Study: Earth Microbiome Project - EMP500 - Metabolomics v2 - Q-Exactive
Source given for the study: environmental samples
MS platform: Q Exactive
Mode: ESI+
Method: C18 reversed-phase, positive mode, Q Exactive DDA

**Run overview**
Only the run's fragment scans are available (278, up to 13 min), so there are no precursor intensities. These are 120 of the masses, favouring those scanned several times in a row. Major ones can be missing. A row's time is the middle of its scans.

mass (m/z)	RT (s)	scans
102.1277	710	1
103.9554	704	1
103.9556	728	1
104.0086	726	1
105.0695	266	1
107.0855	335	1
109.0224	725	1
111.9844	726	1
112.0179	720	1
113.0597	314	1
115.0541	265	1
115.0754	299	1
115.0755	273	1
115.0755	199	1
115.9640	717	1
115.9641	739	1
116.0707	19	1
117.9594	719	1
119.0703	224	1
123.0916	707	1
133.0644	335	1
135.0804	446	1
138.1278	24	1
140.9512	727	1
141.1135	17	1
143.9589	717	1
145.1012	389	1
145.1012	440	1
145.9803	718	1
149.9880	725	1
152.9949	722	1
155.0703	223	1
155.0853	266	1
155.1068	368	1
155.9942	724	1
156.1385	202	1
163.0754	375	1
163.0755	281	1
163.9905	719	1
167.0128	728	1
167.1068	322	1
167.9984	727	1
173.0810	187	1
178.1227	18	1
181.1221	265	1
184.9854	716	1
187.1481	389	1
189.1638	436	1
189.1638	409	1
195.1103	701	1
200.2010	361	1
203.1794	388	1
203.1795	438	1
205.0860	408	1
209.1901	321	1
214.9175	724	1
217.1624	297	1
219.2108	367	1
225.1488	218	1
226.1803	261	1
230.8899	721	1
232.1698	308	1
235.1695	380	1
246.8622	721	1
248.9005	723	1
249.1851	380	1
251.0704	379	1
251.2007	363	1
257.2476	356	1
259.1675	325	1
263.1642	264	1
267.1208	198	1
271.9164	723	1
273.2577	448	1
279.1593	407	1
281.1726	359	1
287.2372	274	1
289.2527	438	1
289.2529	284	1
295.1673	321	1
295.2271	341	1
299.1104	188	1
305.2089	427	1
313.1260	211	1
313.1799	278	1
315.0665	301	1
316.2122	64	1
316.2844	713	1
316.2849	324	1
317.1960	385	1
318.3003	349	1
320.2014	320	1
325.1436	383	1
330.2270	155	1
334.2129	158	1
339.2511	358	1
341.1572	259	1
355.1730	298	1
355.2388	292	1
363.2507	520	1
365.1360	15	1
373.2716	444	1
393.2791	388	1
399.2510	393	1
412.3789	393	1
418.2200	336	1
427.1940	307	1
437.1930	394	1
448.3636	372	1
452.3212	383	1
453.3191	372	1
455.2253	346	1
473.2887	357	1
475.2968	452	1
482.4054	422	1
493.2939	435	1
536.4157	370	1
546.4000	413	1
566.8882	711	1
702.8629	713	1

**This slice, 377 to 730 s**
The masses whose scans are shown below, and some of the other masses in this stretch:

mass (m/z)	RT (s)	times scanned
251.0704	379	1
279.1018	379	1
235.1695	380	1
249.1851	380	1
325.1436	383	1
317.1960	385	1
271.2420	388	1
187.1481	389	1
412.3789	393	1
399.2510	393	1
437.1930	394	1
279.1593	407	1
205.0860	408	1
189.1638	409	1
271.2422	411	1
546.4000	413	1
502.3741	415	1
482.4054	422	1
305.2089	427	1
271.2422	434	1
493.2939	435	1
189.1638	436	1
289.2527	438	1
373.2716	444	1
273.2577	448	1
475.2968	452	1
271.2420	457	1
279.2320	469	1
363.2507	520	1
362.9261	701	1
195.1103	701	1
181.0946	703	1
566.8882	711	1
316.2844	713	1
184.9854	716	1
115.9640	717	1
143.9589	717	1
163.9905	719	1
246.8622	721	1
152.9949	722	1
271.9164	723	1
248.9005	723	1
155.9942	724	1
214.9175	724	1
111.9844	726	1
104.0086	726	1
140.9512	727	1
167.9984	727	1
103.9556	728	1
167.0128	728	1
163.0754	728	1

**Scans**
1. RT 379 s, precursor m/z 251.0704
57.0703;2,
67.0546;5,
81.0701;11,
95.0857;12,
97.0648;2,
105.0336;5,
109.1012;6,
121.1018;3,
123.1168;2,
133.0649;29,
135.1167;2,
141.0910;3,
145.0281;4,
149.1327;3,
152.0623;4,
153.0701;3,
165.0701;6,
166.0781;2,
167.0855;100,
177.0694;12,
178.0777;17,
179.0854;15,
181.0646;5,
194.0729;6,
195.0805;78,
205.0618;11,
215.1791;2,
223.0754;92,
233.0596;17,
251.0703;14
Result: Composition C16H11O3+; not identified further. (p = 1.00).
Annotated peaks:
- m/z 105.0336 C7H5O+
- m/z 165.0701 C13H9+ (C3H2O3 lost)
- m/z 167.0855 C13H11+ (C3O3 lost)
- m/z 177.0694 C14H9+ (C2H2O3 lost)
- m/z 178.0777 C14H10+•
- m/z 179.0854 C14H11+ (C2O3 lost)
- m/z 181.0646 C13H9O+ (C3H2O2 lost)
- m/z 195.0805 C14H11O+ (C2O2 lost)
- m/z 223.0754 C15H11O2+ (CO lost)
- m/z 233.0596 C16H9O2+ (H2O lost)
- m/z 251.0703 C16H11O3+ (precursor)

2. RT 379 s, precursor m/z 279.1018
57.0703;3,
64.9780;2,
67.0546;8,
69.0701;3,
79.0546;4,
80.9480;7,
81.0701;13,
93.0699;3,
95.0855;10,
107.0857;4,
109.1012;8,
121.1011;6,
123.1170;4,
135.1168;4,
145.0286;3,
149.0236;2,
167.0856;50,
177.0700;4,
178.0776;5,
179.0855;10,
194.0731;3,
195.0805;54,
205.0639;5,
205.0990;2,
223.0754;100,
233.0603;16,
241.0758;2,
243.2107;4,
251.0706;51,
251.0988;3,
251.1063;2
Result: Composition C18H15O3+; not identified further. (p = 0.99).
Annotated peaks:
- m/z 67.0546 C5H7+
- m/z 81.0701 C6H9+
- m/z 167.0856 C13H11+
- m/z 177.0700 C14H9+
- m/z 179.0855 C14H11+
- m/z 195.0805 C14H11O+ (C4H4O2 lost)
- m/z 205.0639 C15H9O+ (C3H6O2 lost)
- m/z 223.0754 C15H11O2+ (C3H4O lost)
- m/z 233.0603 C16H9O2+ (C2H6O lost)
- m/z 251.0706 C16H11O3+ (C2H4 lost)

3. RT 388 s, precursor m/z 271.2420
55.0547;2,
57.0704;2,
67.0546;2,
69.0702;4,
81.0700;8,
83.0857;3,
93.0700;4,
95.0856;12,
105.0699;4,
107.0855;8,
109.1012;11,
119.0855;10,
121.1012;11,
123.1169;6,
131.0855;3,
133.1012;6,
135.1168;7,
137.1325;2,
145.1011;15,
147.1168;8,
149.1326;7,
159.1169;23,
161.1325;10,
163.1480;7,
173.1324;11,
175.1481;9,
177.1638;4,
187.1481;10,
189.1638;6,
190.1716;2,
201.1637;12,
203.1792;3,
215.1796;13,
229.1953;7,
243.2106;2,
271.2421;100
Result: Composition C20H31+; not identified further. (p = 1.00).
Annotated peaks:
- m/z 55.0547 C4H7+
- m/z 57.0704 C4H9+
- m/z 67.0546 C5H7+
- m/z 69.0702 C5H9+
- m/z 81.0700 C6H9+
- m/z 83.0857 C6H11+
- m/z 93.0700 C7H9+
- m/z 95.0856 C7H11+
- m/z 105.0699 C8H9+
- m/z 107.0855 C8H11+
- m/z 109.1012 C8H13+
- m/z 119.0855 C9H11+
- m/z 121.1012 C9H13+
- m/z 123.1169 C9H15+
- m/z 131.0855 C10H11+
- m/z 133.1012 C10H13+
- m/z 135.1168 C10H15+
- m/z 137.1325 C10H17+
- m/z 145.1011 C11H13+
- m/z 147.1168 C11H15+
- m/z 149.1326 C11H17+
- m/z 159.1169 C12H15+
- m/z 161.1325 C12H17+
- m/z 163.1480 C12H19+
- m/z 173.1324 C13H17+ (C7H14 lost)
- m/z 175.1481 C13H19+ (C7H12 lost)
- m/z 177.1638 C13H21+ (C7H10 lost)
- m/z 187.1481 C14H19+ (C6H12 lost)
- m/z 189.1638 C14H21+ (C6H10 lost)
- m/z 201.1637 C15H21+ (C5H10 lost)
- m/z 203.1792 C15H23+ (C5H8 lost)
- m/z 215.1796 C16H23+ (C4H8 lost)
- m/z 229.1953 C17H25+ (C3H6 lost)
- m/z 243.2106 C18H27+ (C2H4 lost)
- m/z 271.2421 C20H31+ (precursor)

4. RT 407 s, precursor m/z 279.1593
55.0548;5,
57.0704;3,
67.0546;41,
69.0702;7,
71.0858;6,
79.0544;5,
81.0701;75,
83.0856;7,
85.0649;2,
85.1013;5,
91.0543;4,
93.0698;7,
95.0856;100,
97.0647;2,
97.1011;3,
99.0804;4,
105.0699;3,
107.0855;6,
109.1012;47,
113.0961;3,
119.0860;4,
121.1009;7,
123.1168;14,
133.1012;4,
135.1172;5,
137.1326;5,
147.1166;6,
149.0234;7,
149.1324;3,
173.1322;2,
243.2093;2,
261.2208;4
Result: Likely formula C16H22O4 ([M+H]+, ion C16H23O4+). (p = 0.98).
Annotated peaks:
- m/z 55.0548 C4H7+
- m/z 67.0546 C5H7+
- m/z 69.0702 C5H9+
- m/z 71.0858 C5H11+
- m/z 79.0544 C6H7+
- m/z 81.0701 C6H9+
- m/z 83.0856 C6H11+
- m/z 85.1013 C6H13+
- m/z 93.0698 C7H9+
- m/z 95.0856 C7H11+
- m/z 107.0855 C8H11+
- m/z 109.1012 C8H13+
- m/z 121.1009 C9H13+
- m/z 123.1168 C9H15+
- m/z 133.1012 C10H13+
- m/z 135.1172 C10H15+
- m/z 137.1326 C10H17+
- m/z 147.1166 C11H15+
- m/z 149.0234 C8H5O3+

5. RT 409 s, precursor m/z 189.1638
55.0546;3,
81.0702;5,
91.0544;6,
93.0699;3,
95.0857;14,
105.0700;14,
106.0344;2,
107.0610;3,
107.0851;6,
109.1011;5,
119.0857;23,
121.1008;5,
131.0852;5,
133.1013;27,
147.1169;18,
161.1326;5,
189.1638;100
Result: Composition C14H21+; not identified further. (p = 1.00).
Annotated peaks:
- m/z 55.0546 C4H7+
- m/z 81.0702 C6H9+
- m/z 91.0544 C7H7+ (C7H14 lost)
- m/z 93.0699 C7H9+ (C7H12 lost)
- m/z 95.0857 C7H11+ (C7H10 lost)
- m/z 105.0700 C8H9+ (C6H12 lost)
- m/z 107.0851 C8H11+ (C6H10 lost)
- m/z 109.1011 C8H13+ (C6H8 lost)
- m/z 119.0857 C9H11+ (C5H10 lost)
- m/z 121.1008 C9H13+ (C5H8 lost)
- m/z 131.0852 C10H11+ (C4H10 lost)
- m/z 133.1013 C10H13+ (C4H8 lost)
- m/z 147.1169 C11H15+ (C3H6 lost)
- m/z 161.1326 C12H17+ (C2H4 lost)
- m/z 189.1638 C14H21+ (precursor)

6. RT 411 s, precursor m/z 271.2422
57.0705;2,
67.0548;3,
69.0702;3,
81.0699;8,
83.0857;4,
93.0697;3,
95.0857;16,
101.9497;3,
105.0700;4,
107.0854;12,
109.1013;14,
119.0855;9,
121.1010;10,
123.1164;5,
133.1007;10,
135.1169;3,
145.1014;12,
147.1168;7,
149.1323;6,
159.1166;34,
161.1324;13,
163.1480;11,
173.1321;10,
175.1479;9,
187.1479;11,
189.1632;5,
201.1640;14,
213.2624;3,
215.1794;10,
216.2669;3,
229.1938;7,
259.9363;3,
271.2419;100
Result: Composition C20H31+; not identified further. (p = 1.00).
Annotated peaks:
- m/z 57.0705 C4H9+
- m/z 67.0548 C5H7+
- m/z 69.0702 C5H9+
- m/z 81.0699 C6H9+
- m/z 83.0857 C6H11+
- m/z 93.0697 C7H9+
- m/z 95.0857 C7H11+
- m/z 105.0700 C8H9+
- m/z 107.0854 C8H11+
- m/z 109.1013 C8H13+
- m/z 119.0855 C9H11+
- m/z 121.1010 C9H13+
- m/z 123.1164 C9H15+
- m/z 133.1007 C10H13+
- m/z 135.1169 C10H15+
- m/z 145.1014 C11H13+
- m/z 147.1168 C11H15+
- m/z 149.1323 C11H17+
- m/z 159.1166 C12H15+
- m/z 161.1324 C12H17+
- m/z 163.1480 C12H19+
- m/z 173.1321 C13H17+ (C7H14 lost)
- m/z 175.1479 C13H19+ (C7H12 lost)
- m/z 187.1479 C14H19+ (C6H12 lost)
- m/z 189.1632 C14H21+ (C6H10 lost)
- m/z 201.1640 C15H21+ (C5H10 lost)
- m/z 215.1794 C16H23+ (C4H8 lost)
- m/z 271.2419 C20H31+ (precursor)

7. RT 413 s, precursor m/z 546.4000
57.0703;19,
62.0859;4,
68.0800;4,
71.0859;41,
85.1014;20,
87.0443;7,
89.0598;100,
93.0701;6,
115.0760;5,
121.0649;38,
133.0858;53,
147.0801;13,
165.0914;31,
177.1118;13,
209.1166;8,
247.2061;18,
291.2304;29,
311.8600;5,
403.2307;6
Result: Likely formula C29H52O8 ([M+NH4]+, ion C29H56NO8+). (p = 0.98). Likely class: Phenol ethers.
Ranked candidates for C29H52O8 [M+NH4]+:
- CCCCCCCCCc1ccc(OCCOCCOCCOCCOCCOCCOCCO)cc1 (0.49)
- CCCCCCC(C)(C)c1ccc(OCCOCCOCCOCCOCCOCCOCCO)cc1 (0.06)
- CCC(C)CCC(CC)c1ccc(OCCOCCOCCOCCOCCOCCOCCO)cc1 (0.05)
- CC(C)CCCCCCc1ccc(OCCOCCOCCOCCOCCOCCOCCO)cc1 (0.03)
- none of these (0.37)
Annotated peaks:
- m/z 57.0703 C4H9+
- m/z 71.0859 C5H11+
- m/z 85.1014 C6H13+
- m/z 87.0443 C4H7O2+
- m/z 93.0701 C7H9+
- m/z 115.0760 C6H11O2+
- m/z 121.0649 C8H9O+
- m/z 147.0801 C10H11O+
- m/z 165.0914 C10H13O2+
- m/z 209.1166 C12H17O3+
- m/z 247.2061 C17H27O+

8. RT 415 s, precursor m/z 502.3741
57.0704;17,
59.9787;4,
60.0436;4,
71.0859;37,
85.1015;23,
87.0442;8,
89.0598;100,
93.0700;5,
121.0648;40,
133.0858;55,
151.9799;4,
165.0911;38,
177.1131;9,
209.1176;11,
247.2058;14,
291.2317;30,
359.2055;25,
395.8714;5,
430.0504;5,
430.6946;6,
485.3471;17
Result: Composition C27H52NO7+; not identified further. (p = 1.00). Likely class: Benzene and substituted derivatives.
Annotated peaks:
- m/z 57.0704 C4H9+
- m/z 71.0859 C5H11+
- m/z 85.1015 C6H13+
- m/z 87.0442 C4H7O2+
- m/z 93.0700 C7H9+
- m/z 121.0648 C8H9O+
- m/z 165.0911 C10H13O2+
- m/z 209.1176 C12H17O3+
- m/z 247.2058 C17H27O+
- m/z 359.2055 C18H31O7+
- m/z 485.3471 C27H49O7+ (NH3 lost)

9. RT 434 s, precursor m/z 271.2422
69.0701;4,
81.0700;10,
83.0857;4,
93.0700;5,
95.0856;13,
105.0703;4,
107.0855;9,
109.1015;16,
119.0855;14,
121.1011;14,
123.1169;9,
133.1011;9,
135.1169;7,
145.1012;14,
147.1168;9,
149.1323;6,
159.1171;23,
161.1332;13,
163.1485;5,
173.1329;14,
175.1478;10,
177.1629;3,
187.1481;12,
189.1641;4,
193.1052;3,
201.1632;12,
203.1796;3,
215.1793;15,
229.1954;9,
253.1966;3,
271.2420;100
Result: Composition C20H31+; not identified further. (p = 1.00).
Annotated peaks:
- m/z 69.0701 C5H9+
- m/z 81.0700 C6H9+
- m/z 83.0857 C6H11+
- m/z 93.0700 C7H9+
- m/z 95.0856 C7H11+
- m/z 105.0703 C8H9+
- m/z 107.0855 C8H11+
- m/z 109.1015 C8H13+
- m/z 119.0855 C9H11+
- m/z 121.1011 C9H13+
- m/z 123.1169 C9H15+
- m/z 133.1011 C10H13+
- m/z 135.1169 C10H15+
- m/z 145.1012 C11H13+
- m/z 147.1168 C11H15+
- m/z 149.1323 C11H17+
- m/z 159.1171 C12H15+
- m/z 161.1332 C12H17+
- m/z 163.1485 C12H19+
- m/z 173.1329 C13H17+ (C7H14 lost)
- m/z 175.1478 C13H19+ (C7H12 lost)
- m/z 177.1629 C13H21+ (C7H10 lost)
- m/z 187.1481 C14H19+ (C6H12 lost)
- m/z 189.1641 C14H21+ (C6H10 lost)
- m/z 201.1632 C15H21+ (C5H10 lost)
- m/z 203.1796 C15H23+ (C5H8 lost)
- m/z 215.1793 C16H23+ (C4H8 lost)
- m/z 229.1954 C17H25+ (C3H6 lost)
- m/z 271.2420 C20H31+ (precursor)

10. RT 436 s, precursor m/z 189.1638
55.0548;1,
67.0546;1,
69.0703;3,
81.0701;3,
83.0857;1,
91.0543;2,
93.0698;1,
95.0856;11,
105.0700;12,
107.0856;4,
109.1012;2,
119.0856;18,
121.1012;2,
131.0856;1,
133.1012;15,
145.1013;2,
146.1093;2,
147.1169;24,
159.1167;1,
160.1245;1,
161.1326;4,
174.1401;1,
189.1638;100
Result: Composition C14H21+; not identified further. (p = 1.00).
Annotated peaks:
- m/z 55.0548 C4H7+
- m/z 69.0703 C5H9+
- m/z 81.0701 C6H9+
- m/z 83.0857 C6H11+
- m/z 91.0543 C7H7+ (C7H14 lost)
- m/z 93.0698 C7H9+ (C7H12 lost)
- m/z 95.0856 C7H11+ (C7H10 lost)
- m/z 105.0700 C8H9+ (C6H12 lost)
- m/z 107.0856 C8H11+ (C6H10 lost)
- m/z 109.1012 C8H13+ (C6H8 lost)
- m/z 119.0856 C9H11+ (C5H10 lost)
- m/z 121.1012 C9H13+ (C5H8 lost)
- m/z 131.0856 C10H11+ (C4H10 lost)
- m/z 133.1012 C10H13+ (C4H8 lost)
- m/z 145.1013 C11H13+ (C3H8 lost)
- m/z 147.1169 C11H15+ (C3H6 lost)
- m/z 161.1326 C12H17+ (C2H4 lost)
- m/z 189.1638 C14H21+ (precursor)

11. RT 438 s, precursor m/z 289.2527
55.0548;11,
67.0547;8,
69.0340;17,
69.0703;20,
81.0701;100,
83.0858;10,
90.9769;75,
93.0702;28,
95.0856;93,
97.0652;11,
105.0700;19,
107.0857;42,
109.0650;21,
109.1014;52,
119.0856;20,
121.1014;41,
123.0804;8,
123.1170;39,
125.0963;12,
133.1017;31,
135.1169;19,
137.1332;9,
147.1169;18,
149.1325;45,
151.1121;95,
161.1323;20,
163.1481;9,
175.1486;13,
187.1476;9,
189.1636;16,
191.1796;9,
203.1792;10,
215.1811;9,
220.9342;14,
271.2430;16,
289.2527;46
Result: Composition C20H33O+; not identified further. (p = 1.00).
Annotated peaks:
- m/z 55.0548 C4H7+
- m/z 67.0547 C5H7+
- m/z 69.0340 C4H5O+
- m/z 69.0703 C5H9+
- m/z 81.0701 C6H9+
- m/z 83.0858 C6H11+
- m/z 93.0702 C7H9+
- m/z 95.0856 C7H11+
- m/z 97.0652 C6H9O+
- m/z 105.0700 C8H9+
- m/z 107.0857 C8H11+
- m/z 109.0650 C7H9O+
- m/z 109.1014 C8H13+
- m/z 119.0856 C9H11+
- m/z 121.1014 C9H13+
- m/z 123.0804 C8H11O+
- m/z 123.1170 C9H15+
- m/z 125.0963 C8H13O+
- m/z 133.1017 C10H13+
- m/z 135.1169 C10H15+
- m/z 137.1332 C10H17+
- m/z 147.1169 C11H15+
- m/z 149.1325 C11H17+
- m/z 151.1121 C10H15O+
- m/z 161.1323 C12H17+
- m/z 163.1481 C12H19+
- m/z 175.1486 C13H19+
- m/z 187.1476 C14H19+
- m/z 189.1636 C14H21+
- m/z 191.1796 C14H23+ (C6H10O lost)
- m/z 203.1792 C15H23+ (C5H10O lost)
- m/z 271.2430 C20H31+ (H2O lost)
- m/z 289.2527 C20H33O+ (precursor)

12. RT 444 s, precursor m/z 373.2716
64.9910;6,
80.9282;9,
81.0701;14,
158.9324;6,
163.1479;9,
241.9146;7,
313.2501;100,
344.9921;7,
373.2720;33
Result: Composition C22H38NaO3+; not identified further. This ion alone may not settle the call. (p = 0.92).
Annotated peaks:
- m/z 81.0701 C6H9+
- m/z 163.1479 C12H19+
- m/z 313.2501 C20H34NaO+ (C2H4O2 lost)
- m/z 373.2720 C22H38NaO3+ (precursor)

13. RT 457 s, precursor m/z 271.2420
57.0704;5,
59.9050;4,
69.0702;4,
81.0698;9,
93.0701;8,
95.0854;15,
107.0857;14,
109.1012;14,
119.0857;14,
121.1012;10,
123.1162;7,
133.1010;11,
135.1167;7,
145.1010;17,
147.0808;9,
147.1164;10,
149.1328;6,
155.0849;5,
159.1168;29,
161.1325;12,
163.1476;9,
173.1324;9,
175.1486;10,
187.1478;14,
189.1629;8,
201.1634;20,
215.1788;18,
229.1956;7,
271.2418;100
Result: Composition C20H31+; not identified further. (p = 1.00).
Annotated peaks:
- m/z 57.0704 C4H9+
- m/z 69.0702 C5H9+
- m/z 81.0698 C6H9+
- m/z 93.0701 C7H9+
- m/z 95.0854 C7H11+
- m/z 107.0857 C8H11+
- m/z 109.1012 C8H13+
- m/z 119.0857 C9H11+
- m/z 121.1012 C9H13+
- m/z 123.1162 C9H15+
- m/z 133.1010 C10H13+
- m/z 135.1167 C10H15+
- m/z 145.1010 C11H13+
- m/z 147.1164 C11H15+
- m/z 149.1328 C11H17+
- m/z 159.1168 C12H15+
- m/z 161.1325 C12H17+
- m/z 163.1476 C12H19+
- m/z 173.1324 C13H17+ (C7H14 lost)
- m/z 175.1486 C13H19+ (C7H12 lost)
- m/z 187.1478 C14H19+ (C6H12 lost)
- m/z 189.1629 C14H21+ (C6H10 lost)
- m/z 201.1634 C15H21+ (C5H10 lost)
- m/z 215.1788 C16H23+ (C4H8 lost)
- m/z 229.1956 C17H25+ (C3H6 lost)
- m/z 271.2418 C20H31+ (precursor)

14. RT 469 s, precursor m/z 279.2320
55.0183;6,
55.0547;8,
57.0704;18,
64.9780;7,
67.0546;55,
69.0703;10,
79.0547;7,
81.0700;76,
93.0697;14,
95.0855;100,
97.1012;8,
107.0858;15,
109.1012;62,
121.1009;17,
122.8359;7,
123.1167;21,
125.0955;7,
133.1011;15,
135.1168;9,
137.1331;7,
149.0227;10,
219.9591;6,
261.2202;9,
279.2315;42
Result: Composition C18H31O2+; not identified further. (p = 1.00). Likely class: Fatty Acyls.
Annotated peaks:
- m/z 55.0183 C3H3O+
- m/z 55.0547 C4H7+
- m/z 57.0704 C4H9+
- m/z 67.0546 C5H7+
- m/z 69.0703 C5H9+
- m/z 79.0547 C6H7+
- m/z 81.0700 C6H9+
- m/z 93.0697 C7H9+
- m/z 95.0855 C7H11+
- m/z 97.1012 C7H13+
- m/z 107.0858 C8H11+
- m/z 109.1012 C8H13+
- m/z 121.1009 C9H13+
- m/z 123.1167 C9H15+
- m/z 125.0955 C8H13O+
- m/z 133.1011 C10H13+
- m/z 135.1168 C10H15+
- m/z 137.1331 C10H17+
- m/z 279.2315 C18H31O2+ (precursor)

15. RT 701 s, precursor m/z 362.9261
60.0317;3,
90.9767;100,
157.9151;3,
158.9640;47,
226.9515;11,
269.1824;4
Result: Reads as salt cluster ion. (p = 0.94)

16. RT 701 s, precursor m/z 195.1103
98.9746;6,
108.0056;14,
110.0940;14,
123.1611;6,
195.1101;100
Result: Likely formula C8H16N2O2 ([M+Na]+, ion C8H16N2NaO2+). (p = 0.72).
Annotated peaks:
- m/z 108.0056 C3H3NNaO2+ (C5H13N lost)
- m/z 110.0940 C5H13NNa+ (C3H3NO2 lost)
- m/z 195.1101 C8H16N2NaO2+ (precursor)

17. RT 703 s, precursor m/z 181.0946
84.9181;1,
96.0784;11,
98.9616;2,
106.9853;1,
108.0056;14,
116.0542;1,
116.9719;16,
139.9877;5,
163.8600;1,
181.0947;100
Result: Likely formula C7H14N2O2 ([M+Na]+, ion C7H14N2NaO2+). This scan alone may not settle the call. (p = 0.82).
Annotated peaks:
- m/z 96.0784 C4H11NNa+ (C3H3NO2 lost)
- m/z 108.0056 C3H3NNaO2+ (C4H11N lost)
- m/z 181.0947 C7H14N2NaO2+ (precursor)

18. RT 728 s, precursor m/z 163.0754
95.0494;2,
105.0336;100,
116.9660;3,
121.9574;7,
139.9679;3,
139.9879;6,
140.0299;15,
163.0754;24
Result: Composition C10H11O2+; not identified further. (p = 0.94).
Ranked candidates:
- 3-hydroxypropyl benzoate, O=C(OCCCO)c1ccccc1 as [M+H-H2O]+ (0.04)
- Benzoylacetone, CC(=O)CC(=O)c1ccccc1 as [M+H]+ (0.04)
- Allyl benzoate, C=CCOC(=O)c1ccccc1 as [M+H]+ (0.04)
- none of these (0.88)
Annotated peaks:
- m/z 105.0336 C7H5O+ (C3H6O lost)
- m/z 163.0754 C10H11O2+ (precursor)

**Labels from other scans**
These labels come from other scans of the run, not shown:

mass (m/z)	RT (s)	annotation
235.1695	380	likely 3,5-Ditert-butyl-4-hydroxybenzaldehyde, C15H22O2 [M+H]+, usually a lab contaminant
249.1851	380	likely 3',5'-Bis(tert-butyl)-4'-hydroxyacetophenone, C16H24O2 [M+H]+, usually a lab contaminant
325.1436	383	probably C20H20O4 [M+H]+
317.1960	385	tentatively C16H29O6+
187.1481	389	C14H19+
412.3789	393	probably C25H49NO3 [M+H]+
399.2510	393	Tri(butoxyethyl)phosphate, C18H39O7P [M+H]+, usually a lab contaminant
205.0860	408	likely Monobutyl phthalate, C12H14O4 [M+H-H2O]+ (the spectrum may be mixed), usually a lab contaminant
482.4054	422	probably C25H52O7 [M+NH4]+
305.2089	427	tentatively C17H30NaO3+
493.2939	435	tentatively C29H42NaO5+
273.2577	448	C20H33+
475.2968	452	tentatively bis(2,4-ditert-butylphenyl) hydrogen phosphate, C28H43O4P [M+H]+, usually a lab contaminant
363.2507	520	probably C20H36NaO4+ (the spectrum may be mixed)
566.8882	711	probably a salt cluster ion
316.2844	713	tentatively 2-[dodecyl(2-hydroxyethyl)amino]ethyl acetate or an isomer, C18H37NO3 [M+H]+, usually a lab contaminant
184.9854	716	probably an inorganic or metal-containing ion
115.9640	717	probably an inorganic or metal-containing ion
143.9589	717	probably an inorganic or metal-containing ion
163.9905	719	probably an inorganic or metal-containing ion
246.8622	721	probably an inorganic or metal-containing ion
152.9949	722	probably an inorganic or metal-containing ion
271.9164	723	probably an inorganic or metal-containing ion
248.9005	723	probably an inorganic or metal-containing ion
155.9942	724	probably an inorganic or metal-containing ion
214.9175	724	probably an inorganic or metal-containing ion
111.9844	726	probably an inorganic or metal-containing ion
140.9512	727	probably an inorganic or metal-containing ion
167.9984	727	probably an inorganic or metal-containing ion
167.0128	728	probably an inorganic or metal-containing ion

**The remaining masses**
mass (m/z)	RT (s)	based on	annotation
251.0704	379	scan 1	C16H11O3+
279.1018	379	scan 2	C18H15O3+
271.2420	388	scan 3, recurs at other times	C20H31+ (perhaps background, or a peak's tail)
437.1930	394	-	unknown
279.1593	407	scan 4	probably C16H22O4 [M+H]+
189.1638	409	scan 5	C14H21+
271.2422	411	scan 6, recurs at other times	C20H31+ (perhaps background, or a peak's tail)
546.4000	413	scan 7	probably C29H52O8 [M+NH4]+
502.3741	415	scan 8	C27H52NO7+
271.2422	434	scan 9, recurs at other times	C20H31+ (perhaps background, or a peak's tail)
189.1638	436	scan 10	C14H21+
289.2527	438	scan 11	C20H33O+
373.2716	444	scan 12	probably C22H38NaO3+
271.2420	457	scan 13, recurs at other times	C20H31+ (perhaps background, or a peak's tail)
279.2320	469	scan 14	C18H31O2+
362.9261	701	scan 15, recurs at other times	probably a salt cluster ion (perhaps background, or a peak's tail)
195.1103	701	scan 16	probably C8H16N2O2 [M+Na]+
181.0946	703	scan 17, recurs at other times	probably C7H14N2O2 [M+Na]+ (perhaps background, or a peak's tail)
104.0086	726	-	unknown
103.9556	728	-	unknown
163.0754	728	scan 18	C10H11O2+